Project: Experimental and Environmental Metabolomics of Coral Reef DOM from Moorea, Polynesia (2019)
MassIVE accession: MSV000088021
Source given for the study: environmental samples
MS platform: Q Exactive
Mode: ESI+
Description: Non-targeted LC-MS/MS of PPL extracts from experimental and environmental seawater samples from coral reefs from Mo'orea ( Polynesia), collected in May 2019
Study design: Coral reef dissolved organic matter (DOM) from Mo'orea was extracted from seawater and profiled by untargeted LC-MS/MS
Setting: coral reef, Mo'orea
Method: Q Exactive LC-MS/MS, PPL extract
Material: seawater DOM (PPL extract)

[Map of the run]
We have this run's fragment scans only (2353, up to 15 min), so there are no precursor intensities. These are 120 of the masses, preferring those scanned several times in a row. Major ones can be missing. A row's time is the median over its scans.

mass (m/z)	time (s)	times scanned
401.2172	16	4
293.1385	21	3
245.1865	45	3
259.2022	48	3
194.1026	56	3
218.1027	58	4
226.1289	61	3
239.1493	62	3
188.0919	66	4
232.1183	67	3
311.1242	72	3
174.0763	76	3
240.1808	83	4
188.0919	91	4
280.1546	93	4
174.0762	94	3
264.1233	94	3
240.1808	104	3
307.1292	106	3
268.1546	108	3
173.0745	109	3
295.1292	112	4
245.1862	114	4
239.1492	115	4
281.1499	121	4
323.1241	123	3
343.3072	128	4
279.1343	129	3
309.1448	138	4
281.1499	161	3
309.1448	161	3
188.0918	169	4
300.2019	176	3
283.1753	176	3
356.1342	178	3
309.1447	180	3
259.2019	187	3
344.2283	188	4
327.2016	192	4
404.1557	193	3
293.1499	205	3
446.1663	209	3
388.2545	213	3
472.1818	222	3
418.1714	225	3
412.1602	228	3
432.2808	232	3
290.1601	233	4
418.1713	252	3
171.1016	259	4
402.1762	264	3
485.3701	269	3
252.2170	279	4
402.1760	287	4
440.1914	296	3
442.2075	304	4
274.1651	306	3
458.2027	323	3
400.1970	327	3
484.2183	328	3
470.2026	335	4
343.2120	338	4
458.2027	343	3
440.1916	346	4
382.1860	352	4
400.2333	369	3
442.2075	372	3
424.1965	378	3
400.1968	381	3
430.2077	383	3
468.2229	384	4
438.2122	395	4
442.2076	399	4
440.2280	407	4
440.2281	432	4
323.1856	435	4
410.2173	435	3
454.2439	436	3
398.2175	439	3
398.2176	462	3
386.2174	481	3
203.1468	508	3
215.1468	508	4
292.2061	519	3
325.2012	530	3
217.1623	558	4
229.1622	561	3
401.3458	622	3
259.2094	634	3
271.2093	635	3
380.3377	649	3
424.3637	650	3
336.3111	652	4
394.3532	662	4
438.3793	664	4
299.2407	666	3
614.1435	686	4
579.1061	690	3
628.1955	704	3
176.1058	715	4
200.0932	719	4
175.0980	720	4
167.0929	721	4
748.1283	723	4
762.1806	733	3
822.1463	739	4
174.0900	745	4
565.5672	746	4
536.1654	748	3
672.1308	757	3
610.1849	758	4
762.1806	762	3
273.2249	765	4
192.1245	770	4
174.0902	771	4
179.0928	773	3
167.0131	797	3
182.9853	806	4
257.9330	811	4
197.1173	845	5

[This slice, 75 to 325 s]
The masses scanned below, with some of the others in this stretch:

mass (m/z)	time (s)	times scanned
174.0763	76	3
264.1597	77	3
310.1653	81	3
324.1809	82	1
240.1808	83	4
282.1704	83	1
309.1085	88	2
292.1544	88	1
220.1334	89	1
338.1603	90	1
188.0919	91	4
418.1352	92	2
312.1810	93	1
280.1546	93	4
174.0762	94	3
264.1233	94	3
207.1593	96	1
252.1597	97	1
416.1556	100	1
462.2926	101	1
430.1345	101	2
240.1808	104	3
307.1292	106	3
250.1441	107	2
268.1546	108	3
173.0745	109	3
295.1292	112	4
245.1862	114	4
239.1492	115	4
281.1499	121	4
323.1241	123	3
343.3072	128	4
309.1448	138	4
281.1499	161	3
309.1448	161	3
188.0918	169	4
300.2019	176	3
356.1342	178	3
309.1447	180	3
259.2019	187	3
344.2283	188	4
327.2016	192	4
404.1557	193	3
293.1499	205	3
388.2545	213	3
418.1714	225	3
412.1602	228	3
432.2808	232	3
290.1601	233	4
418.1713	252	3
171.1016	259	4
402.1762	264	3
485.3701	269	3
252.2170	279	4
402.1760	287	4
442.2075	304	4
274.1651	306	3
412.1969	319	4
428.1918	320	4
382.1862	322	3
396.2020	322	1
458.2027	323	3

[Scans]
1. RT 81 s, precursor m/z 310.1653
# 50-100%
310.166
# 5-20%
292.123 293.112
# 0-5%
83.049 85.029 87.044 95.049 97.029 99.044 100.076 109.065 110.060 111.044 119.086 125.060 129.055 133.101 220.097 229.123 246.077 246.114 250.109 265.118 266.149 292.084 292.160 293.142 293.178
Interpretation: The ion is C16H24NO5+. This ion alone may not settle the call.
Peak assignments: 83.049: C5H7O+; 85.029: C4H5O2+; 87.044: C4H7O2+; 95.049: C6H7O+; 97.029: C5H5O2+; 99.044: C5H7O2+; 100.076: C5H10NO+; 109.065: C7H9O+; 110.060: C6H8NO+; 111.044: C6H7O2+ loss of C10H17NO3; 119.086: C9H11+ loss of C7H13NO5; 125.060: C7H9O2+ loss of C9H15NO3; 129.055: C6H9O3+ loss of C10H15NO2; 133.101: C10H13+ loss of C6H11NO5; 220.097: C12H14NO3+ loss of C4H10O2; 229.123: C15H17O2+; 246.114: C14H16NO3+; 310.166: C16H24NO5+ precursor

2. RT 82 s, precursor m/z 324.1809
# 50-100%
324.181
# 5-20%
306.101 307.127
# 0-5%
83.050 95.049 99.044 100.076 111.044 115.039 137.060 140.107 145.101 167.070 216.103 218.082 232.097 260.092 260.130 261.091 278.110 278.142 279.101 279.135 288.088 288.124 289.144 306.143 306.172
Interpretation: Tentative composition C17H26NO5+.

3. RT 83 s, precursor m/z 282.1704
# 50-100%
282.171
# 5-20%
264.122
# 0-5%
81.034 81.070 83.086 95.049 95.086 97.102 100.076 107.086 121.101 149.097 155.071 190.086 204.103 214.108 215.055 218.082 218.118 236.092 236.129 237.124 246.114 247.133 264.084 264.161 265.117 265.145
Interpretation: Tentative composition C15H24NO4+.
Peak assignments: 81.034: C5H5O+; 81.070: C6H9+; 83.086: C6H11+ loss of C9H13NO4; 95.049: C6H7O+ loss of C9H17NO3; 95.086: C7H11+ loss of C8H13NO4; 97.102: C7H13+ loss of C8H11NO4; 100.076: C5H10NO+ loss of C10H14O3; 107.086: C8H11+ loss of C7H13NO4; 121.101: C9H13+ loss of C6H11NO4; 149.097: C10H13O+ loss of C5H11NO3; 155.071: C8H11O3+ loss of C7H13NO; 204.103: C12H14NO2+; 214.108: C10H16NO4+ loss of C5H8; 218.118: C13H16NO2+; 236.129: C13H18NO3+ loss of C2H6O; 247.133: C15H19O3+ loss of H2O + NH3; 282.171: C15H24NO4+ precursor

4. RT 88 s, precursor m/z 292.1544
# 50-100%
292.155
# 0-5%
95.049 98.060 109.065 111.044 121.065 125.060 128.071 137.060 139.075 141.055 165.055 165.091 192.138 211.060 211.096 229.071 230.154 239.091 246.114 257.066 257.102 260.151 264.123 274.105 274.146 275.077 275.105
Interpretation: Ion C16H22NO4+, likely [M+H]+ of C16H21NO4; structure open.
Peak assignments: 95.049: C6H7O+ loss of C10H15NO3; 98.060: C5H8NO+ loss of C11H14O3; 109.065: C7H9O+ loss of C9H13NO3; 111.044: C6H7O2+ loss of C10H15NO2; 121.065: C8H9O+ loss of C8H13NO3; 125.060: C7H9O2+ loss of C9H13NO2; 128.071: C6H10NO2+ loss of C10H12O2; 137.060: C8H9O2+ loss of C8H13NO2; 139.075: C8H11O2+ loss of C8H11NO2; 141.055: C7H9O3+ loss of C9H13NO; 165.055: C9H9O3+ loss of C7H13NO; 165.091: C10H13O2+ loss of C6H9NO2; 192.138: C12H18NO+ loss of C4H4O3; 211.096: C11H15O4+ loss of C5H7N; 230.154: C15H20NO+ loss of CH2O3; 264.123: C14H18NO4+ loss of C2H4; 292.155: C16H22NO4+ precursor

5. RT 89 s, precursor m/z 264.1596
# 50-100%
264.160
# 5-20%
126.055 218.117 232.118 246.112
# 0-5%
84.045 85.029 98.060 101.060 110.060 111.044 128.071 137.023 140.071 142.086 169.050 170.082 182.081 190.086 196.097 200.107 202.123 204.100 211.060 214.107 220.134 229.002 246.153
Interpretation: The ion is C15H22NO3+.
Peak assignments: 84.045: C4H6NO+ loss of C11H16O2; 85.029: C4H5O2+ loss of C11H17NO; 98.060: C5H8NO+ loss of C10H14O2; 101.060: C5H9O2+ loss of C10H13NO; 110.060: C6H8NO+ loss of C9H14O2; 111.044: C6H7O2+ loss of C9H15NO; 126.055: C6H8NO2+ loss of C9H14O; 128.071: C6H10NO2+ loss of C9H12O; 137.023: C7H5O3+ loss of C8H17N; 140.071: C7H10NO2+ loss of C8H12O; 142.086: C7H12NO2+ loss of C8H10O; 170.082: C8H12NO3+ loss of C7H10; 182.081: C9H12NO3+ loss of C6H10; 190.086: C11H12NO2+ loss of C4H10O; 196.097: C10H14NO3+ loss of C5H8; 200.107: C13H14NO+; 202.123: C13H16NO+ loss of C2H6O2; 218.117: C13H16NO2+ loss of C2H6O; 220.134: C13H18NO2+ loss of C2H4O; 264.160: C15H22NO3+ precursor

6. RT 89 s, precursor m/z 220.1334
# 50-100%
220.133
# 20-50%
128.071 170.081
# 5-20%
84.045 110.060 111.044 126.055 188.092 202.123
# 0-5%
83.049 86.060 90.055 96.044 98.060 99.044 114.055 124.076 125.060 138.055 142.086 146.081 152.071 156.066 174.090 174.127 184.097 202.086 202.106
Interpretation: Ion C13H18NO2+, likely [M+H]+ of C13H17NO2; structure open.
Peak assignments: 83.049: C5H7O+ loss of C8H11NO; 84.045: C4H6NO+ loss of C9H12O; 86.060: C4H8NO+ loss of C9H10O; 90.055: C3H8NO2+ loss of C10H10; 96.044: C5H6NO+ loss of C8H12O; 98.060: C5H8NO+ loss of C8H10O; 99.044: C5H7O2+ loss of C8H11N; 110.060: C6H8NO+ loss of C7H10O; 111.044: C6H7O2+ loss of C7H11N; 114.055: C5H8NO2+ loss of C8H10; 124.076: C7H10NO+ loss of C6H8O; 125.060: C7H9O2+ loss of C6H9N; 126.055: C6H8NO2+ loss of C7H10; 128.071: C6H10NO2+ loss of C7H8; 138.055: C7H8NO2+ loss of C6H10; 142.086: C7H12NO2+ loss of C6H6; 152.071: C8H10NO2+ loss of C5H8; 174.127: C12H16N+ loss of CH2O2; 202.123: C13H16NO+ loss of H2O; 220.133: C13H18NO2+ precursor

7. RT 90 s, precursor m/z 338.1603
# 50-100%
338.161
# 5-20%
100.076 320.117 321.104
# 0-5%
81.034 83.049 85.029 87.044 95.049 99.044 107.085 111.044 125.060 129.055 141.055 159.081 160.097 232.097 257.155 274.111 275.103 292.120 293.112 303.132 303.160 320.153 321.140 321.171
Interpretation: Tentative composition C17H24NO6+.
Peak assignments: 81.034: C5H5O+; 83.049: C5H7O+; 85.029: C4H5O2+; 87.044: C4H7O2+; 95.049: C6H7O+; 99.044: C5H7O2+; 100.076: C5H10NO+; 107.085: C8H11+; 111.044: C6H7O2+; 125.060: C7H9O2+; 129.055: C6H9O3+; 141.055: C7H9O3+ loss of C10H15NO3; 159.081: C11H11O+ loss of C6H13NO5; 160.097: C7H14NO3+ loss of C10H10O3; 232.097: C13H14NO3+ loss of C4H10O3; 338.161: C17H24NO6+ precursor

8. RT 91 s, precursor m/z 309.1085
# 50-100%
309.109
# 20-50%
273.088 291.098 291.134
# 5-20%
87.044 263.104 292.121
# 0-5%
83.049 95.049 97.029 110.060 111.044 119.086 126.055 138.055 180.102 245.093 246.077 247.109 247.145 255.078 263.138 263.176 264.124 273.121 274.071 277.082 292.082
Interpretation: Ion C14H17N2O6+, likely [M+H]+ of C14H16N2O6; structure open.
Peak assignments: 83.049: C5H7O+; 87.044: C4H7O2+; 95.049: C6H7O+; 97.029: C5H5O2+; 110.060: C6H8NO+ loss of C8H9NO5; 111.044: C6H7O2+ loss of C8H10N2O4; 119.086: C9H11+ loss of C5H6N2O6; 126.055: C6H8NO2+ loss of C8H9NO4; 138.055: C7H8NO2+ loss of C7H9NO4; 180.102: C10H14NO2+ loss of C4H3NO4; 245.093: C13H13N2O3+ loss of CH2O2 + H2O; 246.077: C13H12NO4+ loss of CH5NO2; 247.109: C13H15N2O3+ loss of CH2O3; 273.088: C14H13N2O4+ loss of 2 H2O; 274.071: C14H12NO5+ loss of H2O + NH3; 277.082: C13H13N2O5+ loss of CH4O; 291.098: C14H15N2O5+ loss of H2O; 292.082: C14H14NO6+ loss of NH3; 309.109: C14H17N2O6+ precursor

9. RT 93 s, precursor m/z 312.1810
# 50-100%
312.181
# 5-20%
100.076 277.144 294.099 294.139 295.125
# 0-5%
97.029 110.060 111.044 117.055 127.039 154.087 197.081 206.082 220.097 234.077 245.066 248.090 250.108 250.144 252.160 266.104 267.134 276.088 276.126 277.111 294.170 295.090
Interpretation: Tentative composition C16H26NO5+. This ion alone may not settle the call.
Peak assignments: 97.029: C5H5O2+; 100.076: C5H10NO+; 110.060: C6H8NO+; 111.044: C6H7O2+; 117.055: C5H9O3+ loss of C11H17NO2; 127.039: C6H7O3+ loss of C10H19NO2; 154.087: C8H12NO2+ loss of C8H14O3; 197.081: C10H13O4+ loss of C6H13NO; 250.108: C13H16NO4+; 250.144: C14H20NO3+ loss of C2H6O2; 252.160: C14H22NO3+ loss of C2H4O2; 277.144: C16H21O4+ loss of H2O + NH3; 294.170: C16H24NO4+ loss of H2O; 312.181: C16H26NO5+ precursor

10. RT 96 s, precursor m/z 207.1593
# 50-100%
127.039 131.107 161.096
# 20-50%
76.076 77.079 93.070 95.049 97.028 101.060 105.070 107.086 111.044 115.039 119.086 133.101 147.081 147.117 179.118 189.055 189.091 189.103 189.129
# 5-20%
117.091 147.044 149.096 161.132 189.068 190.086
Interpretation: The ion is C10H23O4+. A better scan would help confirm this.

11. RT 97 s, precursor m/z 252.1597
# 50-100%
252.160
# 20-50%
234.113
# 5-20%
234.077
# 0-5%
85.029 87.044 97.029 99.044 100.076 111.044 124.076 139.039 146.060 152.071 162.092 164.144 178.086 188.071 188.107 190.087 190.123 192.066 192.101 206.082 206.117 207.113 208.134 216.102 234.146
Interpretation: Tentative composition C14H22NO3+.

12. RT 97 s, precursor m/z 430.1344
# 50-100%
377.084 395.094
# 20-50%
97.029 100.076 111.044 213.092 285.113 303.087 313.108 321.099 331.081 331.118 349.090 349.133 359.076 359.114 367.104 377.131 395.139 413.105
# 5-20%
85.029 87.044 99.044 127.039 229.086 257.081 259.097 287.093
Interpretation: The ion is C18H24NO11+.
Peak assignments: 85.029: C4H5O2+; 87.044: C4H7O2+; 97.029: C5H5O2+; 99.044: C5H7O2+; 111.044: C6H7O2+; 127.039: C6H7O3+; 213.092: C14H13O2+; 229.086: C14H13O3+; 257.081: C15H13O4+; 259.097: C15H15O4+ loss of C3H9NO7; 285.113: C17H17O4+; 287.093: C16H15O5+; 303.087: C16H15O6+; 331.081: C17H15O7+; 359.076: C18H15O8+; 367.104: C17H19O9+ loss of CH5NO2

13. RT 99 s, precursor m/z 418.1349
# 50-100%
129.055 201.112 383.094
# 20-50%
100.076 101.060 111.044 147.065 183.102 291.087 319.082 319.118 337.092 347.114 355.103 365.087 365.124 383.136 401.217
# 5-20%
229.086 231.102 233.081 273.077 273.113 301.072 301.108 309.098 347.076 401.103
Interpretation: Tentative composition C17H24NO11+.
Peak assignments: 101.060: C5H9O2+; 111.044: C6H7O2+; 129.055: C6H9O3+; 147.065: C6H11O4+; 183.102: C10H15O3+; 201.112: C10H17O4+; 229.086: C14H13O3+; 231.102: C14H15O3+ loss of C3H9NO8; 233.081: C13H13O4+ loss of C4H11NO7; 273.077: C15H13O5+; 273.113: C16H17O4+; 291.087: C15H15O6+; 301.072: C16H13O6+; 319.082: C16H15O7+; 337.092: C16H17O8+; 347.076: C17H15O8+; 355.103: C16H19O9+ loss of CH5NO2; 365.087: C17H17O9+ loss of 2 H2O + NH3

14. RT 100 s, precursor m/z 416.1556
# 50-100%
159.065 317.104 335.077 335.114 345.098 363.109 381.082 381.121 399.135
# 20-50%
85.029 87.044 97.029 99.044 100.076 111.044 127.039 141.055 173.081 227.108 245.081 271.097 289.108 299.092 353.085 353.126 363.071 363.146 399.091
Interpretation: The ion is C18H26NO10+.
Peak assignments: 85.029: C4H5O2+; 87.044: C4H7O2+; 97.029: C5H5O2+; 99.044: C5H7O2+; 111.044: C6H7O2+; 127.039: C6H7O3+; 141.055: C7H9O3+; 159.065: C7H11O4+; 173.081: C8H13O4+; 227.108: C15H15O2+; 271.097: C16H15O4+; 289.108: C16H17O5+; 299.092: C17H15O5+; 335.077: C16H15O8+; 335.114: C17H19O7+; 345.098: C18H17O7+; 363.109: C18H19O8+ loss of 2 H2O + NH3

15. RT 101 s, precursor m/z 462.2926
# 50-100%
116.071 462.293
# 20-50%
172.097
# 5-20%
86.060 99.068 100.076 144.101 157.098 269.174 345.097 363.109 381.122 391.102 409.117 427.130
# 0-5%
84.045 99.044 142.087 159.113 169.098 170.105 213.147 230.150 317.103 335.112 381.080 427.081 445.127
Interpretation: Small ions: 172.097 C8H14NO3+, 169.098 C8H13N2O2+, 159.113 C7H15N2O2+, 142.087 C7H12NO2+, 116.071 C5H10NO2+, 100.076 C5H10NO+, 99.044 C5H7O2+, 86.060 C4H8NO+.

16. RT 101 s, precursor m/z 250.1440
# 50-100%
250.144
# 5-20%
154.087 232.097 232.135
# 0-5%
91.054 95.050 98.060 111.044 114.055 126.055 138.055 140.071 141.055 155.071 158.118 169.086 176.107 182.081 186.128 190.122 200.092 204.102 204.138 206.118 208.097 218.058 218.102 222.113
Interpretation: The ion is C14H20NO3+.
Peak assignments: 91.054: C7H7+ loss of C7H13NO3; 95.050: C6H7O+ loss of C8H13NO2; 98.060: C5H8NO+ loss of C9H12O2; 111.044: C6H7O2+ loss of C8H13NO; 114.055: C5H8NO2+ loss of C9H12O; 126.055: C6H8NO2+ loss of C8H12O; 138.055: C7H8NO2+ loss of C7H12O; 140.071: C7H10NO2+ loss of C7H10O; 141.055: C7H9O3+ loss of C7H11N; 154.087: C8H12NO2+ loss of C6H8O; 155.071: C8H11O3+ loss of C6H9N; 158.118: C8H16NO2+ loss of C6H4O; 169.086: C9H13O3+ loss of C5H7N; 176.107: C11H14NO+ loss of C3H6O2; 182.081: C9H12NO3+ loss of C5H8; 186.128: C13H16N+ loss of CH2O2 + H2O; 190.122: C12H16NO+ loss of C2H4O2; 204.102: C12H14NO2+ loss of C2H6O; 204.138: C13H18NO+ loss of CH2O2; 206.118: C12H16NO2+ loss of C2H4O; 208.097: C11H14NO3+ loss of C3H6; 222.113: C12H16NO3+ loss of C2H4; 250.144: C14H20NO3+ precursor

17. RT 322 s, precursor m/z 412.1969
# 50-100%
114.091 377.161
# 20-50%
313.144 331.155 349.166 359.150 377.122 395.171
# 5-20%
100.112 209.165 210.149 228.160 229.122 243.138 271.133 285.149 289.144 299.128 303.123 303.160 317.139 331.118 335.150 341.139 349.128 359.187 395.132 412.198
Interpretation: The ion is C20H30NO8+.
Peak assignments: 210.149: C12H20NO2+; 228.160: C12H22NO3+ loss of C8H8O5; 229.122: C15H17O2+ loss of C5H13NO6; 243.138: C16H19O2+ loss of C4H11NO6; 271.133: C17H19O3+; 285.149: C18H21O3+; 289.144: C17H21O4+ loss of C3H9NO4; 299.128: C18H19O4+; 303.123: C17H19O5+; 303.160: C18H23O4+ loss of C2H7NO4; 313.144: C19H21O4+; 317.139: C18H21O5+; 331.118: C18H19O6+; 331.155: C19H23O5+; 335.150: C18H23O6+ loss of C2H7NO2; 341.139: C20H21O5+; 349.128: C18H21O7+; 349.166: C19H25O6+ loss of CH5NO2; 359.150: C20H23O6+ loss of 2 H2O + NH3; 377.161: C20H25O7+ loss of H2O + NH3; 395.171: C20H27O8+ loss of NH3; 412.198: C20H30NO8+ precursor

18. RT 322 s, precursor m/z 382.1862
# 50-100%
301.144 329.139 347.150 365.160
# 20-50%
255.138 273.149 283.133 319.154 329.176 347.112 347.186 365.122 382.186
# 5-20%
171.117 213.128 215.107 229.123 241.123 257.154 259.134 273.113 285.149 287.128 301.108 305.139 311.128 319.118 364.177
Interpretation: The ion is C19H28NO7+.
Peak assignments: 171.117: C13H15+; 213.128: C15H17O+ loss of C4H11NO6; 215.107: C14H15O2+ loss of C5H13NO5; 229.123: C15H17O2+ loss of C4H11NO5; 241.123: C16H17O2+; 255.138: C17H19O2+; 257.154: C17H21O2+ loss of C2H7NO5; 259.134: C16H19O3+ loss of C3H9NO4; 273.113: C16H17O4+; 273.149: C17H21O3+ loss of C2H7NO4; 283.133: C18H19O3+; 285.149: C18H21O3+; 287.128: C17H19O4+; 301.108: C17H17O5+; 301.144: C18H21O4+; 305.139: C17H21O5+ loss of C2H7NO2; 311.128: C19H19O4+; 319.118: C17H19O6+; 319.154: C18H23O5+ loss of CH5NO2; 329.139: C19H21O5+ loss of 2 H2O + NH3; 347.150: C19H23O6+ loss of H2O + NH3; 364.177: C19H26NO6+ loss of H2O; 365.160: C19H25O7+ loss of NH3; 382.186: C19H28NO7+ precursor

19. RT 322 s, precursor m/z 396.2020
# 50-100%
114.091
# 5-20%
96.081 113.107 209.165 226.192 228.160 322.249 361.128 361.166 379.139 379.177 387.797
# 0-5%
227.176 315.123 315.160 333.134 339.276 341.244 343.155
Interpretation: The ion is C20H30NO7+.
Peak assignments: 228.160: C12H22NO3+ loss of C8H8O4; 315.160: C19H23O4+; 343.155: C20H23O5+ loss of 2 H2O + NH3; 361.166: C20H25O6+ loss of H2O + NH3; 379.177: C20H27O7+ loss of NH3

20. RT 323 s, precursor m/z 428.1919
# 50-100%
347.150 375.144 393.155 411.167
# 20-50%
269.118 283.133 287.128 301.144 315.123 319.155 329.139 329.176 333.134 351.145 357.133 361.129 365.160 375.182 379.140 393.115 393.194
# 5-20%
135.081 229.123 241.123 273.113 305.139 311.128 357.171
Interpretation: Ion C20H30NO9+, likely [M+NH4]+ of C20H26O9; structure open.
Peak assignments: 135.081: C9H11O+; 229.123: C15H17O2+ loss of C5H13NO7; 269.118: C17H17O3+; 283.133: C18H19O3+; 287.128: C17H19O4+; 301.144: C18H21O4+; 305.139: C17H21O5+ loss of C3H9NO4; 311.128: C19H19O4+; 315.123: C18H19O5+; 319.155: C18H23O5+ loss of C2H7NO4; 329.139: C19H21O5+; 333.134: C18H21O6+; 347.150: C19H23O6+; 351.145: C18H23O7+ loss of C2H7NO2; 357.133: C20H21O6+; 361.129: C19H21O7+; 365.160: C19H25O7+ loss of CH5NO2; 375.144: C20H23O7+ loss of 2 H2O + NH3; 379.140: C19H23O8+; 393.155: C20H25O8+ loss of H2O + NH3

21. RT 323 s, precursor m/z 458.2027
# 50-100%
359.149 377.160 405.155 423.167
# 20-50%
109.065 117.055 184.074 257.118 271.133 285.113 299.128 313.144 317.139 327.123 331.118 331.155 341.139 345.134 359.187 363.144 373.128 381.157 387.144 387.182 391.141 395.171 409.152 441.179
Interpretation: The ion is C21H32NO10+.
Peak assignments: 109.065: C7H9O+; 117.055: C5H9O3+; 299.128: C18H19O4+; 313.144: C19H21O4+; 317.139: C18H21O5+; 327.123: C19H19O5+; 331.118: C18H19O6+; 331.155: C19H23O5+; 341.139: C20H21O5+; 345.134: C19H21O6+; 359.149: C20H23O6+; 363.144: C19H23O7+; 373.128: C20H21O7+; 377.160: C20H25O7+; 387.144: C21H23O7+; 391.141: C20H23O8+; 395.171: C20H27O8+ loss of CH5NO2; 405.155: C21H25O8+ loss of 2 H2O + NH3; 423.167: C21H27O9+ loss of H2O + NH3

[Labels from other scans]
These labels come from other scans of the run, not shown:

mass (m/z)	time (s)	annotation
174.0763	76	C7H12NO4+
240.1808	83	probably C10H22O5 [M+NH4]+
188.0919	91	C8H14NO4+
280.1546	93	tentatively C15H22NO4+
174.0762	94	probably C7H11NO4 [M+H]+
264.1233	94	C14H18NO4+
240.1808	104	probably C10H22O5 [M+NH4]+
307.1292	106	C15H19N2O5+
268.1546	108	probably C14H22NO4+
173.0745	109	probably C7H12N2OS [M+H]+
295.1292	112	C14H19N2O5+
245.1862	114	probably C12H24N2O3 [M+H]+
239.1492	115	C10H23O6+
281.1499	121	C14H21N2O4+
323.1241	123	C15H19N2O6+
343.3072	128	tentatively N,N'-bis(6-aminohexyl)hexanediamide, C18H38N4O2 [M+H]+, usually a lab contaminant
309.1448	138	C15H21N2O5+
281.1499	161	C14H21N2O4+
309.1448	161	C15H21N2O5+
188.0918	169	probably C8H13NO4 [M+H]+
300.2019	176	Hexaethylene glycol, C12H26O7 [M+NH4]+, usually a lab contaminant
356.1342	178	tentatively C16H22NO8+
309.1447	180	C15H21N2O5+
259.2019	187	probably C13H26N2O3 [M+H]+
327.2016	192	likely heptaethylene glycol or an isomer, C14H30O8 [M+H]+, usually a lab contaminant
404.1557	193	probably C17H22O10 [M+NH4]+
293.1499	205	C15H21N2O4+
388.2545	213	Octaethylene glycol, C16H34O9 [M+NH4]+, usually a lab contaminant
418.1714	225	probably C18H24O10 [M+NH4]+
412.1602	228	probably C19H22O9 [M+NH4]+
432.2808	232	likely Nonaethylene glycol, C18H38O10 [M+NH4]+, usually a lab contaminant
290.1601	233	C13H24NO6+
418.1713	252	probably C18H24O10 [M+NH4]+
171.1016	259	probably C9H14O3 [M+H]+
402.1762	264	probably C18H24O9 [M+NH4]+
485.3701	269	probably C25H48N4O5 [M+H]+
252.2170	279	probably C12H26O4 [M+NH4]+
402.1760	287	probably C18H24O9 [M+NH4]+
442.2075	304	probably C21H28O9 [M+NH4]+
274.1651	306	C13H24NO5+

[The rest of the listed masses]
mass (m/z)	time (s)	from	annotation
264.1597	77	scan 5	C15H22NO3+
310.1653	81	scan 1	probably C16H24NO5+
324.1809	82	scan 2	tentatively C17H26NO5+
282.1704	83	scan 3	tentatively C15H24NO4+
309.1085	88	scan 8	probably C14H16N2O6 [M+H]+
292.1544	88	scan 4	probably C16H21NO4 [M+H]+
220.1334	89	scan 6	probably C13H17NO2 [M+H]+
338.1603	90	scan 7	tentatively C17H24NO6+
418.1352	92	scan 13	tentatively C17H24NO11+
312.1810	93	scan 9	tentatively C16H26NO5+
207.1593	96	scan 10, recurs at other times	probably C10H23O4+ (perhaps background, or a peak's tail)
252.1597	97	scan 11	tentatively C14H22NO3+
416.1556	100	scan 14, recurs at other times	C18H26NO10+ (perhaps background, or a peak's tail)
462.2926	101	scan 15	no label
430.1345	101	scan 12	C18H24NO11+
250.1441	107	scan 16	C14H20NO3+
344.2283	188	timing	probably [M+NH4]+ of the molecule that gives 327.2016 (likely heptaethylene glycol or an isomer), usually a lab contaminant
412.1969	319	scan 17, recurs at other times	C20H30NO8+ (perhaps background, or a peak's tail)
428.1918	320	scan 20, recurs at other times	probably C20H26O9 [M+NH4]+ (perhaps background, or a peak's tail)
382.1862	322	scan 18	C19H28NO7+
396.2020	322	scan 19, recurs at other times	C20H30NO7+ (perhaps background, or a peak's tail)
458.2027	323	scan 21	C21H32NO10+

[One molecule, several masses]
- At 192 s, 2 masses probably come from one molecule, likely heptaethylene glycol or an isomer (C14H30O8), usually a lab contaminant: 327.2016 [M+H]+ and 344.2283 [M+NH4]+.